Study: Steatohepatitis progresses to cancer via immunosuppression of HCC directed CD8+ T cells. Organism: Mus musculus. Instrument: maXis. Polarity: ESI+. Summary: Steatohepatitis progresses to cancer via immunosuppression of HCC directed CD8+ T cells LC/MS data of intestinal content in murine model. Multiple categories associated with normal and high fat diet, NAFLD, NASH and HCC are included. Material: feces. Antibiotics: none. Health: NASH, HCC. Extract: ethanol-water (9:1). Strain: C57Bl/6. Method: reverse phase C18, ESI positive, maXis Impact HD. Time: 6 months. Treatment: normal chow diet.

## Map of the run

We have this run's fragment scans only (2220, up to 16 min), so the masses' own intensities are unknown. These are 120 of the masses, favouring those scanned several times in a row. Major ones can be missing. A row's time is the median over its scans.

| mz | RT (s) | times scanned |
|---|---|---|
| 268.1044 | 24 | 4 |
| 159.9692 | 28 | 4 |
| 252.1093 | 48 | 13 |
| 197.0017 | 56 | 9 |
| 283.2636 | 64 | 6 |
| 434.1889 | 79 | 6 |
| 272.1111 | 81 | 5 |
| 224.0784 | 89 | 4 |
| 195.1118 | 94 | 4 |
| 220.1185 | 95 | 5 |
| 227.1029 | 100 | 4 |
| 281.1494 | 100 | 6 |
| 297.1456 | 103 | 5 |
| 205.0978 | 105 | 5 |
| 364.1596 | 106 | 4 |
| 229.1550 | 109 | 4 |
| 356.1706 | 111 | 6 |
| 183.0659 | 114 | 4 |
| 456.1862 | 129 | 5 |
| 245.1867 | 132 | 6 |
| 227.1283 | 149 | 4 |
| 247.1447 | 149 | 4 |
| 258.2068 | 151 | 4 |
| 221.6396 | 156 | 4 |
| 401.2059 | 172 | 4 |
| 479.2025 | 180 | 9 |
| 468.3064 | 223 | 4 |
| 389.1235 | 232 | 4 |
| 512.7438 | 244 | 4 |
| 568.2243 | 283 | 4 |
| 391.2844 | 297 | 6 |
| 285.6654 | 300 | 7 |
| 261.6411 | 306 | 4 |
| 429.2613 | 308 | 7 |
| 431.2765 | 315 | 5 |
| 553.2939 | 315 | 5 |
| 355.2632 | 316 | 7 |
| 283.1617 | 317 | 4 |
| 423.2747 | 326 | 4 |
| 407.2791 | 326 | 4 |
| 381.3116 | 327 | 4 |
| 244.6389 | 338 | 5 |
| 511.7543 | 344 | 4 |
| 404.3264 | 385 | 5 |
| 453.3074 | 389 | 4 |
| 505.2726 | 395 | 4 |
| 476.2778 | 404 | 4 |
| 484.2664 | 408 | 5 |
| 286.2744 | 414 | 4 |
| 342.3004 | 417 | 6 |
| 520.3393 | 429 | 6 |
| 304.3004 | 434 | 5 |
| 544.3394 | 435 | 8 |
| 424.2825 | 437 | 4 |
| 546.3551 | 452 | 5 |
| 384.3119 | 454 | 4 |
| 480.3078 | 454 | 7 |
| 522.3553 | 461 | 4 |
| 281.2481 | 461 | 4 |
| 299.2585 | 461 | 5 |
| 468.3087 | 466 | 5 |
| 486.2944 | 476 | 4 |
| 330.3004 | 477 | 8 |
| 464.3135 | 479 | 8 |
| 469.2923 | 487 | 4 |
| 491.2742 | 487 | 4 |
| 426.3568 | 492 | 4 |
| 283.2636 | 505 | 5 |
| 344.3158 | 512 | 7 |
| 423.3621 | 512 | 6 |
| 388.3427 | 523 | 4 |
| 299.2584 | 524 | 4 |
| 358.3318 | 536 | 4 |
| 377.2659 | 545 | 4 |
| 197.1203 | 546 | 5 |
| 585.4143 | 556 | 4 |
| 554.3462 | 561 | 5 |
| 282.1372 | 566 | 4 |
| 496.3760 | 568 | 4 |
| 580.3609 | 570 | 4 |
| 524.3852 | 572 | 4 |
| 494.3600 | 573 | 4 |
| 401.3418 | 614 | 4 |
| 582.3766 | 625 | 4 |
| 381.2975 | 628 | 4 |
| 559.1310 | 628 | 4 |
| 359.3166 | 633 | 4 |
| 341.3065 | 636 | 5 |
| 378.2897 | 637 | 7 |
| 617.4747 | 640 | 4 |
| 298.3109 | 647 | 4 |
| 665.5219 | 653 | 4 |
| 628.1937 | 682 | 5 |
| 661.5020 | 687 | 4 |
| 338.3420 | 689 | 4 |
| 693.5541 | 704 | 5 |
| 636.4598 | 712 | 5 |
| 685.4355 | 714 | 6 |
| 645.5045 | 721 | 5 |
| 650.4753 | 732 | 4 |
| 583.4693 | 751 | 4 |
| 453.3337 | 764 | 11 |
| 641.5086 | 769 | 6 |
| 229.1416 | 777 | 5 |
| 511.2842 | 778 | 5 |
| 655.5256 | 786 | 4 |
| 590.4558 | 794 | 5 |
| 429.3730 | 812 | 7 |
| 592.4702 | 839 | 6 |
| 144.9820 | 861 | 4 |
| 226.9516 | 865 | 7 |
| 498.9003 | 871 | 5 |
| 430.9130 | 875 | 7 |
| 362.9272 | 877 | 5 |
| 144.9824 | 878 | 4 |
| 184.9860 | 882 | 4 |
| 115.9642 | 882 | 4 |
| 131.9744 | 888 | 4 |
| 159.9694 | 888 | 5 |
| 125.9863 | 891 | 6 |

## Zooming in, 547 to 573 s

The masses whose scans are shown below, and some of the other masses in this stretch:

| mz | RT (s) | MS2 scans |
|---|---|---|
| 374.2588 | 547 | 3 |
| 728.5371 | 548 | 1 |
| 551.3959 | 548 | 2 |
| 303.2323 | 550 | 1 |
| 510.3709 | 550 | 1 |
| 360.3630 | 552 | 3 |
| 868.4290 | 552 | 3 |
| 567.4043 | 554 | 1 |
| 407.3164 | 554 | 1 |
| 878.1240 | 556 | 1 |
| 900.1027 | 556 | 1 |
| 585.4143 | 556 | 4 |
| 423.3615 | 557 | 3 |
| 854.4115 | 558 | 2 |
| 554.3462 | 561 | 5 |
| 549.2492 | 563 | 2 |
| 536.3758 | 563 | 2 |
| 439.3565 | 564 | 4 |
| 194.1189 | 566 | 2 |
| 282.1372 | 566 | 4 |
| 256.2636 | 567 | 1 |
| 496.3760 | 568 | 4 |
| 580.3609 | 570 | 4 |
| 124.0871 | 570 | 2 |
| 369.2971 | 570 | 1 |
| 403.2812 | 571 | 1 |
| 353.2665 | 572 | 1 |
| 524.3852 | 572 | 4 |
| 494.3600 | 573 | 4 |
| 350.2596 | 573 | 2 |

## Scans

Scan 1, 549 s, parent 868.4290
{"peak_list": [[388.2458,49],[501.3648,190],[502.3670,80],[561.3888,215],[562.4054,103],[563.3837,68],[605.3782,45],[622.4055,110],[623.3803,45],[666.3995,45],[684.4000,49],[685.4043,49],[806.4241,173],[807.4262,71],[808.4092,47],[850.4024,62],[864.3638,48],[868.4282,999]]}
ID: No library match. Formula: undetermined. Neutral losses: C2H4O2 to 808.4092.

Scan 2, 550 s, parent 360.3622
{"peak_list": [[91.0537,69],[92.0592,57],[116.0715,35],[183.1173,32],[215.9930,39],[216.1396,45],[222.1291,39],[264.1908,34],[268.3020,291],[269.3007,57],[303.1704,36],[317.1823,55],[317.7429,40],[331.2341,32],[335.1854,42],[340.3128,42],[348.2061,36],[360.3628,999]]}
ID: [M]+ of C25H46N; a weak lead is Cetalkonium, CCCCCCCCCCCCCCCC[N+](C)(C)Cc1ccccc1 or something close to it.

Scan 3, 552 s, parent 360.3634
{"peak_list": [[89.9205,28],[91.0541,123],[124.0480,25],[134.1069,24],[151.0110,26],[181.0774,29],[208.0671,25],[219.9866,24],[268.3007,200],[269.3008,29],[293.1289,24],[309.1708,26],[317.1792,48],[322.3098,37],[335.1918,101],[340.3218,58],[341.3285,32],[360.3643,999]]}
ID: [M]+ of C25H46N; a weak lead is Cetalkonium, CCCCCCCCCCCCCCCC[N+](C)(C)Cc1ccccc1 or something close to it.

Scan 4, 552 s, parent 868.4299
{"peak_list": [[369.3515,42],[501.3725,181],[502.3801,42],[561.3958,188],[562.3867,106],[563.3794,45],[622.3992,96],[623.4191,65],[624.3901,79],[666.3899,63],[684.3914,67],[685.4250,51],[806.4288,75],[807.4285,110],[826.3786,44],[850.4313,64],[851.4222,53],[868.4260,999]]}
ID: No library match. Formula: undetermined. Neutral losses: C3H6 to 826.3786.

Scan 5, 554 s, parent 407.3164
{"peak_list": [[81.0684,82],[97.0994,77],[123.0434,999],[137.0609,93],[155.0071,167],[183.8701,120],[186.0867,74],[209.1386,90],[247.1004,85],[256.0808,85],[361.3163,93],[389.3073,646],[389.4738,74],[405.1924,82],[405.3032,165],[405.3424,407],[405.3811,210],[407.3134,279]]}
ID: Ion formula probably C25H43O4+. (p = 0.82).
Assigned peaks:
- 81.0684 C6H9+
- 97.0994 C7H13+
- 123.0434 C7H7O2+
- 137.0609 C8H9O2+
- 389.3073 C25H41O3+ (loss of H2O)
- 407.3134 C25H43O4+ precursor

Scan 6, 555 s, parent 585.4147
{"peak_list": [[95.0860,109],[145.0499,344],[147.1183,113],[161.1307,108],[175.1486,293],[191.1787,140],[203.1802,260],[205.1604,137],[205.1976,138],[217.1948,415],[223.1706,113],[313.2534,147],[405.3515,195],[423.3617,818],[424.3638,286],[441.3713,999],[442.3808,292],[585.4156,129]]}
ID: Ion formula probably C36H57O6+. (p = 0.86).
Assigned peaks:
- 95.0860 C7H11+
- 145.0499 C6H9O4+
- 147.1183 C11H15+
- 161.1307 C12H17+
- 175.1486 C13H19+
- 191.1787 C14H23+
- 203.1802 C15H23+
- 205.1604 C14H21O+
- 217.1948 C16H25+
- 223.1706 C14H23O2+
- 313.2534 C22H33O+
- 405.3515 C30H45+
- 423.3617 C30H47O+
- 441.3713 C30H49O2+
- 585.4156 C36H57O6+ precursor

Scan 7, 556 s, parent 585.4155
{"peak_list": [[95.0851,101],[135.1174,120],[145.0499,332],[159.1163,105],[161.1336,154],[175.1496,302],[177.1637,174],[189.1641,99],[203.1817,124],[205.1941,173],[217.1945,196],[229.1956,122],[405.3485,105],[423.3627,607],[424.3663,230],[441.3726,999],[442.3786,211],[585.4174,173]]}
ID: Ion formula probably C36H57O6+. (p = 0.86).
Assigned peaks:
- 95.0851 C7H11+
- 135.1174 C10H15+
- 145.0499 C6H9O4+
- 159.1163 C12H15+
- 161.1336 C12H17+
- 175.1496 C13H19+
- 177.1637 C13H21+
- 189.1641 C14H21+
- 205.1941 C15H25+
- 217.1945 C16H25+
- 229.1956 C17H25+
- 405.3485 C30H45+
- 423.3627 C30H47O+
- 441.3726 C30H49O2+
- 585.4174 C36H57O6+ precursor

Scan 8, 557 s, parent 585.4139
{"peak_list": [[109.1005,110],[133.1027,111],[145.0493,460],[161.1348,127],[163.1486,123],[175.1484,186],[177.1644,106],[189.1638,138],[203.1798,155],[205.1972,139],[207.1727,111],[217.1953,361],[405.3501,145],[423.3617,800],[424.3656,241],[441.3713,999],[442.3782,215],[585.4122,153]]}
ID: Ion formula probably C36H57O6+. (p = 0.86).
Assigned peaks:
- 109.1005 C8H13+
- 133.1027 C10H13+
- 145.0493 C6H9O4+
- 163.1486 C12H19+
- 175.1484 C13H19+
- 177.1644 C13H21+
- 189.1638 C14H21+
- 203.1798 C15H23+
- 205.1972 C15H25+
- 207.1727 C14H23O+
- 217.1953 C16H25+
- 405.3501 C30H45+
- 423.3617 C30H47O+
- 441.3713 C30H49O2+
- 585.4122 C36H57O6+ precursor

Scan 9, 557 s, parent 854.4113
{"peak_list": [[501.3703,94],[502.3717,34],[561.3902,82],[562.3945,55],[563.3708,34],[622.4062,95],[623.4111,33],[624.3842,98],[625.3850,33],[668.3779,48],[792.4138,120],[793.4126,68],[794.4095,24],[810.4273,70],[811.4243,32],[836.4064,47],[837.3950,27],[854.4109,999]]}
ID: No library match. Formula: undetermined. Neutral losses: H2O to 836.4064, CO2 to 810.4273.

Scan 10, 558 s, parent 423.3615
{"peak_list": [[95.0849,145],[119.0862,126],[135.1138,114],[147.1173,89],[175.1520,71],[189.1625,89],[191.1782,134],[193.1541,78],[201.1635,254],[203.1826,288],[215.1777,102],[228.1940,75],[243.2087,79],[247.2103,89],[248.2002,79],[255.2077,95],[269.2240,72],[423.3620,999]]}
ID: Ion formula probably C30H47O+.

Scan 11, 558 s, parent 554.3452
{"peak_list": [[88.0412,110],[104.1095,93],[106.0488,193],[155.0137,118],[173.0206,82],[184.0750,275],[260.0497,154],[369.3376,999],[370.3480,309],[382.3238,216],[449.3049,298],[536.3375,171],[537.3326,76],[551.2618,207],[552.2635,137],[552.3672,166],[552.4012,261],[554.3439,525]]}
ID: Likely the lipid LPS 20:0 (C26H52NO9P, [M+H]+). (p = 0.80).
Assigned peaks:
- 106.0488 C3H8NO3+
- 173.0206 C3H10O6P+
- 369.3376 C23H45O3+
- 449.3049 C23H46O6P+
- 536.3375 C26H51NO8P+ (loss of H2O)
- 554.3439 C26H53NO9P+ precursor

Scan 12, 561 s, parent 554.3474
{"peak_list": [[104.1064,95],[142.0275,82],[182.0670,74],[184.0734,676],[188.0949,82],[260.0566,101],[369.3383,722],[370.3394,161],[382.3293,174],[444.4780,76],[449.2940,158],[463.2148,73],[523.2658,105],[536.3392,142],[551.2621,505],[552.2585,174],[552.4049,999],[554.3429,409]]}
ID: Composition C26H53NO9P+; not identified further. A better scan would help confirm this.

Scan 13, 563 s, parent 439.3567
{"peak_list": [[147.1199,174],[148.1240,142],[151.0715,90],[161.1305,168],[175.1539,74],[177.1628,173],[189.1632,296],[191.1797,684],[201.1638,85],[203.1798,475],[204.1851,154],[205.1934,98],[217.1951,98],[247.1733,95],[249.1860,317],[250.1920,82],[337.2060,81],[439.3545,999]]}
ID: Composition C30H47O2+; not identified further. (p = 1.00).
Assigned peaks:
- 177.1628 C13H21+
- 189.1632 C14H21+
- 191.1797 C14H23+
- 201.1638 C15H21+
- 203.1798 C15H23+
- 205.1934 C15H25+
- 217.1951 C16H25+
- 249.1860 C16H25O2+
- 439.3545 C30H47O2+ precursor

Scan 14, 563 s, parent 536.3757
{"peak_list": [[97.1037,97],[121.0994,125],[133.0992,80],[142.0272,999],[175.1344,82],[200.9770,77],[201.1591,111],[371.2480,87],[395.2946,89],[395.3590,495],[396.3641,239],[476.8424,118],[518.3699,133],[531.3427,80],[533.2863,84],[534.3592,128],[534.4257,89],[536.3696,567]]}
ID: Ion formula probably C27H55NO7P+. A better scan would help confirm this.

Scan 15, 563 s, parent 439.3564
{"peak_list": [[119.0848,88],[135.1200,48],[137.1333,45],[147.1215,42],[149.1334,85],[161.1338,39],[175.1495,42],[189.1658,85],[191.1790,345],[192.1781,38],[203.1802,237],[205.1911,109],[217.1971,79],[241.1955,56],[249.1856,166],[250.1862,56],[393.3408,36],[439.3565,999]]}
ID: Composition C30H47O2+; not identified further. (p = 1.00).
Assigned peaks:
- 119.0848 C9H11+
- 137.1333 C10H17+
- 149.1334 C11H17+
- 161.1338 C12H17+
- 175.1495 C13H19+
- 189.1658 C14H21+
- 191.1790 C14H23+
- 203.1802 C15H23+
- 217.1971 C16H25+
- 241.1955 C18H25+
- 249.1856 C16H25O2+
- 439.3565 C30H47O2+ precursor

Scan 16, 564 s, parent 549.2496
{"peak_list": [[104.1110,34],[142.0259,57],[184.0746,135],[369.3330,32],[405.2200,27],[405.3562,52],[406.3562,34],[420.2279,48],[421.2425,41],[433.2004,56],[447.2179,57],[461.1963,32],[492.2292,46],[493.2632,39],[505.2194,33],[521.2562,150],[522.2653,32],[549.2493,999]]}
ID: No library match. Formula: undetermined. Neutral losses: CO to 521.2562.

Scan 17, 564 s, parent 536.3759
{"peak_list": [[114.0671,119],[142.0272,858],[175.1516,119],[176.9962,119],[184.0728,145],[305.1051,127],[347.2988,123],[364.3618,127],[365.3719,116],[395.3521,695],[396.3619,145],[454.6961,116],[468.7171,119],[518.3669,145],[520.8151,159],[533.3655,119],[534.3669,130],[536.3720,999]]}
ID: Ion formula probably C27H55NO7P+. A better scan would help confirm this. (p = 0.83).
Assigned peaks:
- 176.9962 C5H6O5P+
- 184.0728 C5H15NO4P+
- 395.3521 C25H47O3+

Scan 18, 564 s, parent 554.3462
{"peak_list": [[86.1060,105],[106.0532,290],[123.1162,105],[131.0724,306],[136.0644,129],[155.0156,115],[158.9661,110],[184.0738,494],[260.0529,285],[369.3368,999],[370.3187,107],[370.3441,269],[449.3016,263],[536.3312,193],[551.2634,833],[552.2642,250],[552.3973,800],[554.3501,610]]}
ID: Tentatively the lipid LPS 20:0 (C26H52NO9P, [M+H]+). (p = 0.58).
Assigned peaks:
- 123.1162 C9H15+
- 369.3368 C23H45O3+
- 449.3016 C23H46O6P+
- 536.3312 C26H51NO8P+ (loss of H2O)
- 554.3501 C26H53NO9P+ precursor

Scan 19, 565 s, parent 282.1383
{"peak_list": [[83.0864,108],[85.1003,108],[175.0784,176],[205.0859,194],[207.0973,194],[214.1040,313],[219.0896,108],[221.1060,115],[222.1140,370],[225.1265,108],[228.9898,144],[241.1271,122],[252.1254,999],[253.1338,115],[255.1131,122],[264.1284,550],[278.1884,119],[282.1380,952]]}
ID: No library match. Formula: undetermined. Neutral losses: H2O to 264.1284. Small ions: 85.1003 C6H13+, 83.0864 C6H11+.

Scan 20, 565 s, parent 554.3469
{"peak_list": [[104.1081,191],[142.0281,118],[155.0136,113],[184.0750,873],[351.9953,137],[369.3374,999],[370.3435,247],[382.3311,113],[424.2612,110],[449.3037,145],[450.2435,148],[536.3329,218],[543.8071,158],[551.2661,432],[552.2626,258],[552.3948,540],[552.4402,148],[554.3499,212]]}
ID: Tentatively the lipid LPS 20:0 (C26H52NO9P, [M+H]+). A better scan would help confirm this. (p = 0.56).
Assigned peaks:
- 104.1081 C5H14NO+
- 369.3374 C23H45O3+
- 382.3311 C23H44NO3+
- 424.2612 C23H39NO4P+
- 449.3037 C23H46O6P+
- 536.3329 C26H51NO8P+ (loss of H2O)
- 554.3499 C26H53NO9P+ precursor

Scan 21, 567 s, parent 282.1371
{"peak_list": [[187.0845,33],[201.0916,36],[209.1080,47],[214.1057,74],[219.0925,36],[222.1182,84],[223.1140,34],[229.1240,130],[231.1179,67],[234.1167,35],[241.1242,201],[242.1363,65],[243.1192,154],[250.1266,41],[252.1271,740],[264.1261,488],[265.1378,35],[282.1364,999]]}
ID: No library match. Candidate ion formulas, none certain: C14H21ClN3O+ 0.60. If right, neutral C14H20ClN3O, [M+H]+. Under C14H21ClN3O+: assigned ions: 264.1261 C14H19ClN3+, 252.1271 C13H19ClN3+, 209.1080 C13H18Cl+. Neutral losses: H2O to 264.1261, CH2O to 252.1271.

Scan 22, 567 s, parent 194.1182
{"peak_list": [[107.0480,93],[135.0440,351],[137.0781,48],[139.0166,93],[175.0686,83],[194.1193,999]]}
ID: Composition C11H16NO2+; not identified further. (p = 0.95).
Assigned peaks:
- 107.0480 C7H7O+ (loss of C4H9NO)
- 135.0440 C8H7O2+ (loss of C3H9N)
- 194.1193 C11H16NO2+ precursor

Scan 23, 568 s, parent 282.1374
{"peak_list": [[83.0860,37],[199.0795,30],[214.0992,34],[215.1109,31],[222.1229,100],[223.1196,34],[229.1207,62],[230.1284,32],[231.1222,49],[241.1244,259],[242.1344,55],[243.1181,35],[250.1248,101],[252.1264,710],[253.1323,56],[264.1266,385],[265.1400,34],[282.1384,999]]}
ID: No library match. Candidate ion formulas, none certain: C14H21ClN3O+ 0.45. Neutral losses: H2O to 264.1266, CH2O to 252.1264. Small ions: 83.0860 C6H11+.

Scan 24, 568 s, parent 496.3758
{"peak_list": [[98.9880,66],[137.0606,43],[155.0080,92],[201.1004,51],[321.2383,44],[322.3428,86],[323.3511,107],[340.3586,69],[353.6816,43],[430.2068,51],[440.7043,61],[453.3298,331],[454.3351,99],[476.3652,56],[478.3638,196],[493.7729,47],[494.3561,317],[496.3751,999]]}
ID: Composition C25H55NO6P+; not identified further. A better scan would help confirm this.

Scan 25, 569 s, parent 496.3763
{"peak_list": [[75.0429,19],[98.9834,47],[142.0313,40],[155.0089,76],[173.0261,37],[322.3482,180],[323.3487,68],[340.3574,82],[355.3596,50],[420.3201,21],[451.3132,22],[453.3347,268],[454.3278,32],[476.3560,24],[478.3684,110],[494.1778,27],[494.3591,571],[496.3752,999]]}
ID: Composition C25H55NO6P+; not identified further. (p = 0.99).
Assigned peaks:
- 98.9834 H4O4P+
- 155.0089 C3H8O5P+
- 322.3482 C22H44N+
- 340.3574 C22H46NO+
- 355.3596 C23H47O2+
- 453.3347 C23H50O6P+ (loss of C2H5N)
- 454.3278 C22H49NO6P+ (loss of C3H6)
- 478.3684 C25H53NO5P+ (loss of H2O)
- 496.3752 C25H55NO6P+ precursor

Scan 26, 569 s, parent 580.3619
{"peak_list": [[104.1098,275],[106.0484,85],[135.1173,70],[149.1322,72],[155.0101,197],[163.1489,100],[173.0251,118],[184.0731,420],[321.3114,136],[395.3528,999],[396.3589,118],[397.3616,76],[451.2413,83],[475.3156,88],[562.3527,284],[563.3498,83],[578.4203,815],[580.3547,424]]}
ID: Likely the lipid LPS 22:1 (C28H54NO9P, [M+H]+). (p = 0.86).
Assigned peaks:
- 106.0484 C3H8NO3+
- 135.1173 C10H15+
- 149.1322 C11H17+
- 155.0101 C3H8O5P+
- 163.1489 C12H19+
- 184.0731 C5H15NO4P+
- 395.3528 C25H47O3+
- 451.2413 C21H40O8P+
- 475.3156 C25H48O6P+
- 562.3527 C28H53NO8P+ (loss of H2O)
- 580.3547 C28H55NO9P+ precursor

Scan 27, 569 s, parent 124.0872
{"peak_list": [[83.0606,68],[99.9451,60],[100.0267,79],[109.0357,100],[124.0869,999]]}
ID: Ion formula probably C6H10N3+. A better scan would help confirm this.

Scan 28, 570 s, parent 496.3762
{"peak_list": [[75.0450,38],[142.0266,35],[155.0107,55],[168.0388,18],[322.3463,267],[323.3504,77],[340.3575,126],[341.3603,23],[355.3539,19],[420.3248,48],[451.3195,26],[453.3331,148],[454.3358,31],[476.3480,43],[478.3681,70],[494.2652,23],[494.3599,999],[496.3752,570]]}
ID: Composition C25H55NO6P+; not identified further.

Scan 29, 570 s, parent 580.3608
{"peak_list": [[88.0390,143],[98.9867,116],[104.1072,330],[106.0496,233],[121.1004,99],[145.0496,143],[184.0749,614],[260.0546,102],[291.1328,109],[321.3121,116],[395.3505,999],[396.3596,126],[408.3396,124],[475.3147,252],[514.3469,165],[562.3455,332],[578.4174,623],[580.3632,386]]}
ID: Tentatively the lipid LPS 22:1 (C28H54NO9P, [M+H]+). (p = 0.59).
Assigned peaks:
- 88.0390 C3H6NO2+
- 104.1072 C5H14NO+
- 106.0496 C3H8NO3+
- 121.1004 C9H13+
- 145.0496 C6H9O4+
- 321.3121 C22H41O+
- 395.3505 C25H47O3+
- 475.3147 C25H48O6P+
- 514.3469 C24H53NO8P+ (loss of C4H2O)
- 562.3455 C28H53NO8P+ (loss of H2O)
- 580.3632 C28H55NO9P+ precursor

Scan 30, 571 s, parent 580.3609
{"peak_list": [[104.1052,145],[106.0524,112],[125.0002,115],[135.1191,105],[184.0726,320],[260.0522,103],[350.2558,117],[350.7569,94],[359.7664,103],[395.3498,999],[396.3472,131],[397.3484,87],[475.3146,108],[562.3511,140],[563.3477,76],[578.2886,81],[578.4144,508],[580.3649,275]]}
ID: Tentatively the lipid LPS 22:1 (C28H54NO9P, [M+H]+). (p = 0.58).
Assigned peaks:
- 104.1052 C5H14NO+
- 125.0002 C2H6O4P+
- 184.0726 C5H15NO4P+
- 350.2558 C17H36NO6+
- 395.3498 C25H47O3+
- 396.3472 C24H46NO3+
- 475.3146 C25H48O6P+
- 562.3511 C28H53NO8P+ (loss of H2O)
- 580.3649 C28H55NO9P+ precursor

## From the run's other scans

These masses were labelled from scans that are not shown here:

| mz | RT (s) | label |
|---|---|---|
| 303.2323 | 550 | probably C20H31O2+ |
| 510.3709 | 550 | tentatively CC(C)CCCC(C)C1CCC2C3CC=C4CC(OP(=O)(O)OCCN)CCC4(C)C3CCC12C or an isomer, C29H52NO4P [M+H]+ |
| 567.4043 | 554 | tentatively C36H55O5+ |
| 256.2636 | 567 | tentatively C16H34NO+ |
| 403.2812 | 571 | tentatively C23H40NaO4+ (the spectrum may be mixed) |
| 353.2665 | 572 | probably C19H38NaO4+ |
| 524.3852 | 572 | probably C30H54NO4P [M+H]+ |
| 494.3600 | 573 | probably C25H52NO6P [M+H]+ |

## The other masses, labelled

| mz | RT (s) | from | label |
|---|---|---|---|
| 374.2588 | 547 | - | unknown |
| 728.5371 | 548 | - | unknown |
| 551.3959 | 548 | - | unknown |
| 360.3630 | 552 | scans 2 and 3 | tentatively Cetalkonium or an isomer, C25H46N [M]+, usually a lab contaminant |
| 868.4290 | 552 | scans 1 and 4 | unknown |
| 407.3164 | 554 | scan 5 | tentatively C25H43O4+ |
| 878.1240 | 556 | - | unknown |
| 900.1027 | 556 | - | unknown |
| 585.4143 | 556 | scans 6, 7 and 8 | tentatively C36H57O6+ |
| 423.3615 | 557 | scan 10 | tentatively C30H47O+ |
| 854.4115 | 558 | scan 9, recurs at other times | unknown (perhaps background, or a peak's tail) |
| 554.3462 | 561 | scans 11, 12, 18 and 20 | likely LPS 20:0, C26H52NO9P [M+H]+ |
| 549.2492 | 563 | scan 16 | unknown |
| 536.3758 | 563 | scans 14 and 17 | tentatively C27H55NO7P+ |
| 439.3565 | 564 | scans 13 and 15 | C30H47O2+ |
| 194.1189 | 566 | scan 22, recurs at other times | C11H16NO2+ (perhaps background, or a peak's tail) |
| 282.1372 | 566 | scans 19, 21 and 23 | unknown |
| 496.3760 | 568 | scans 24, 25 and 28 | probably C25H55NO6P+ |
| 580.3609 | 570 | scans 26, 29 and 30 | likely LPS 22:1, C28H54NO9P [M+H]+ |
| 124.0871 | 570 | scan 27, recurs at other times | tentatively C6H10N3+ (perhaps background, or a peak's tail) |
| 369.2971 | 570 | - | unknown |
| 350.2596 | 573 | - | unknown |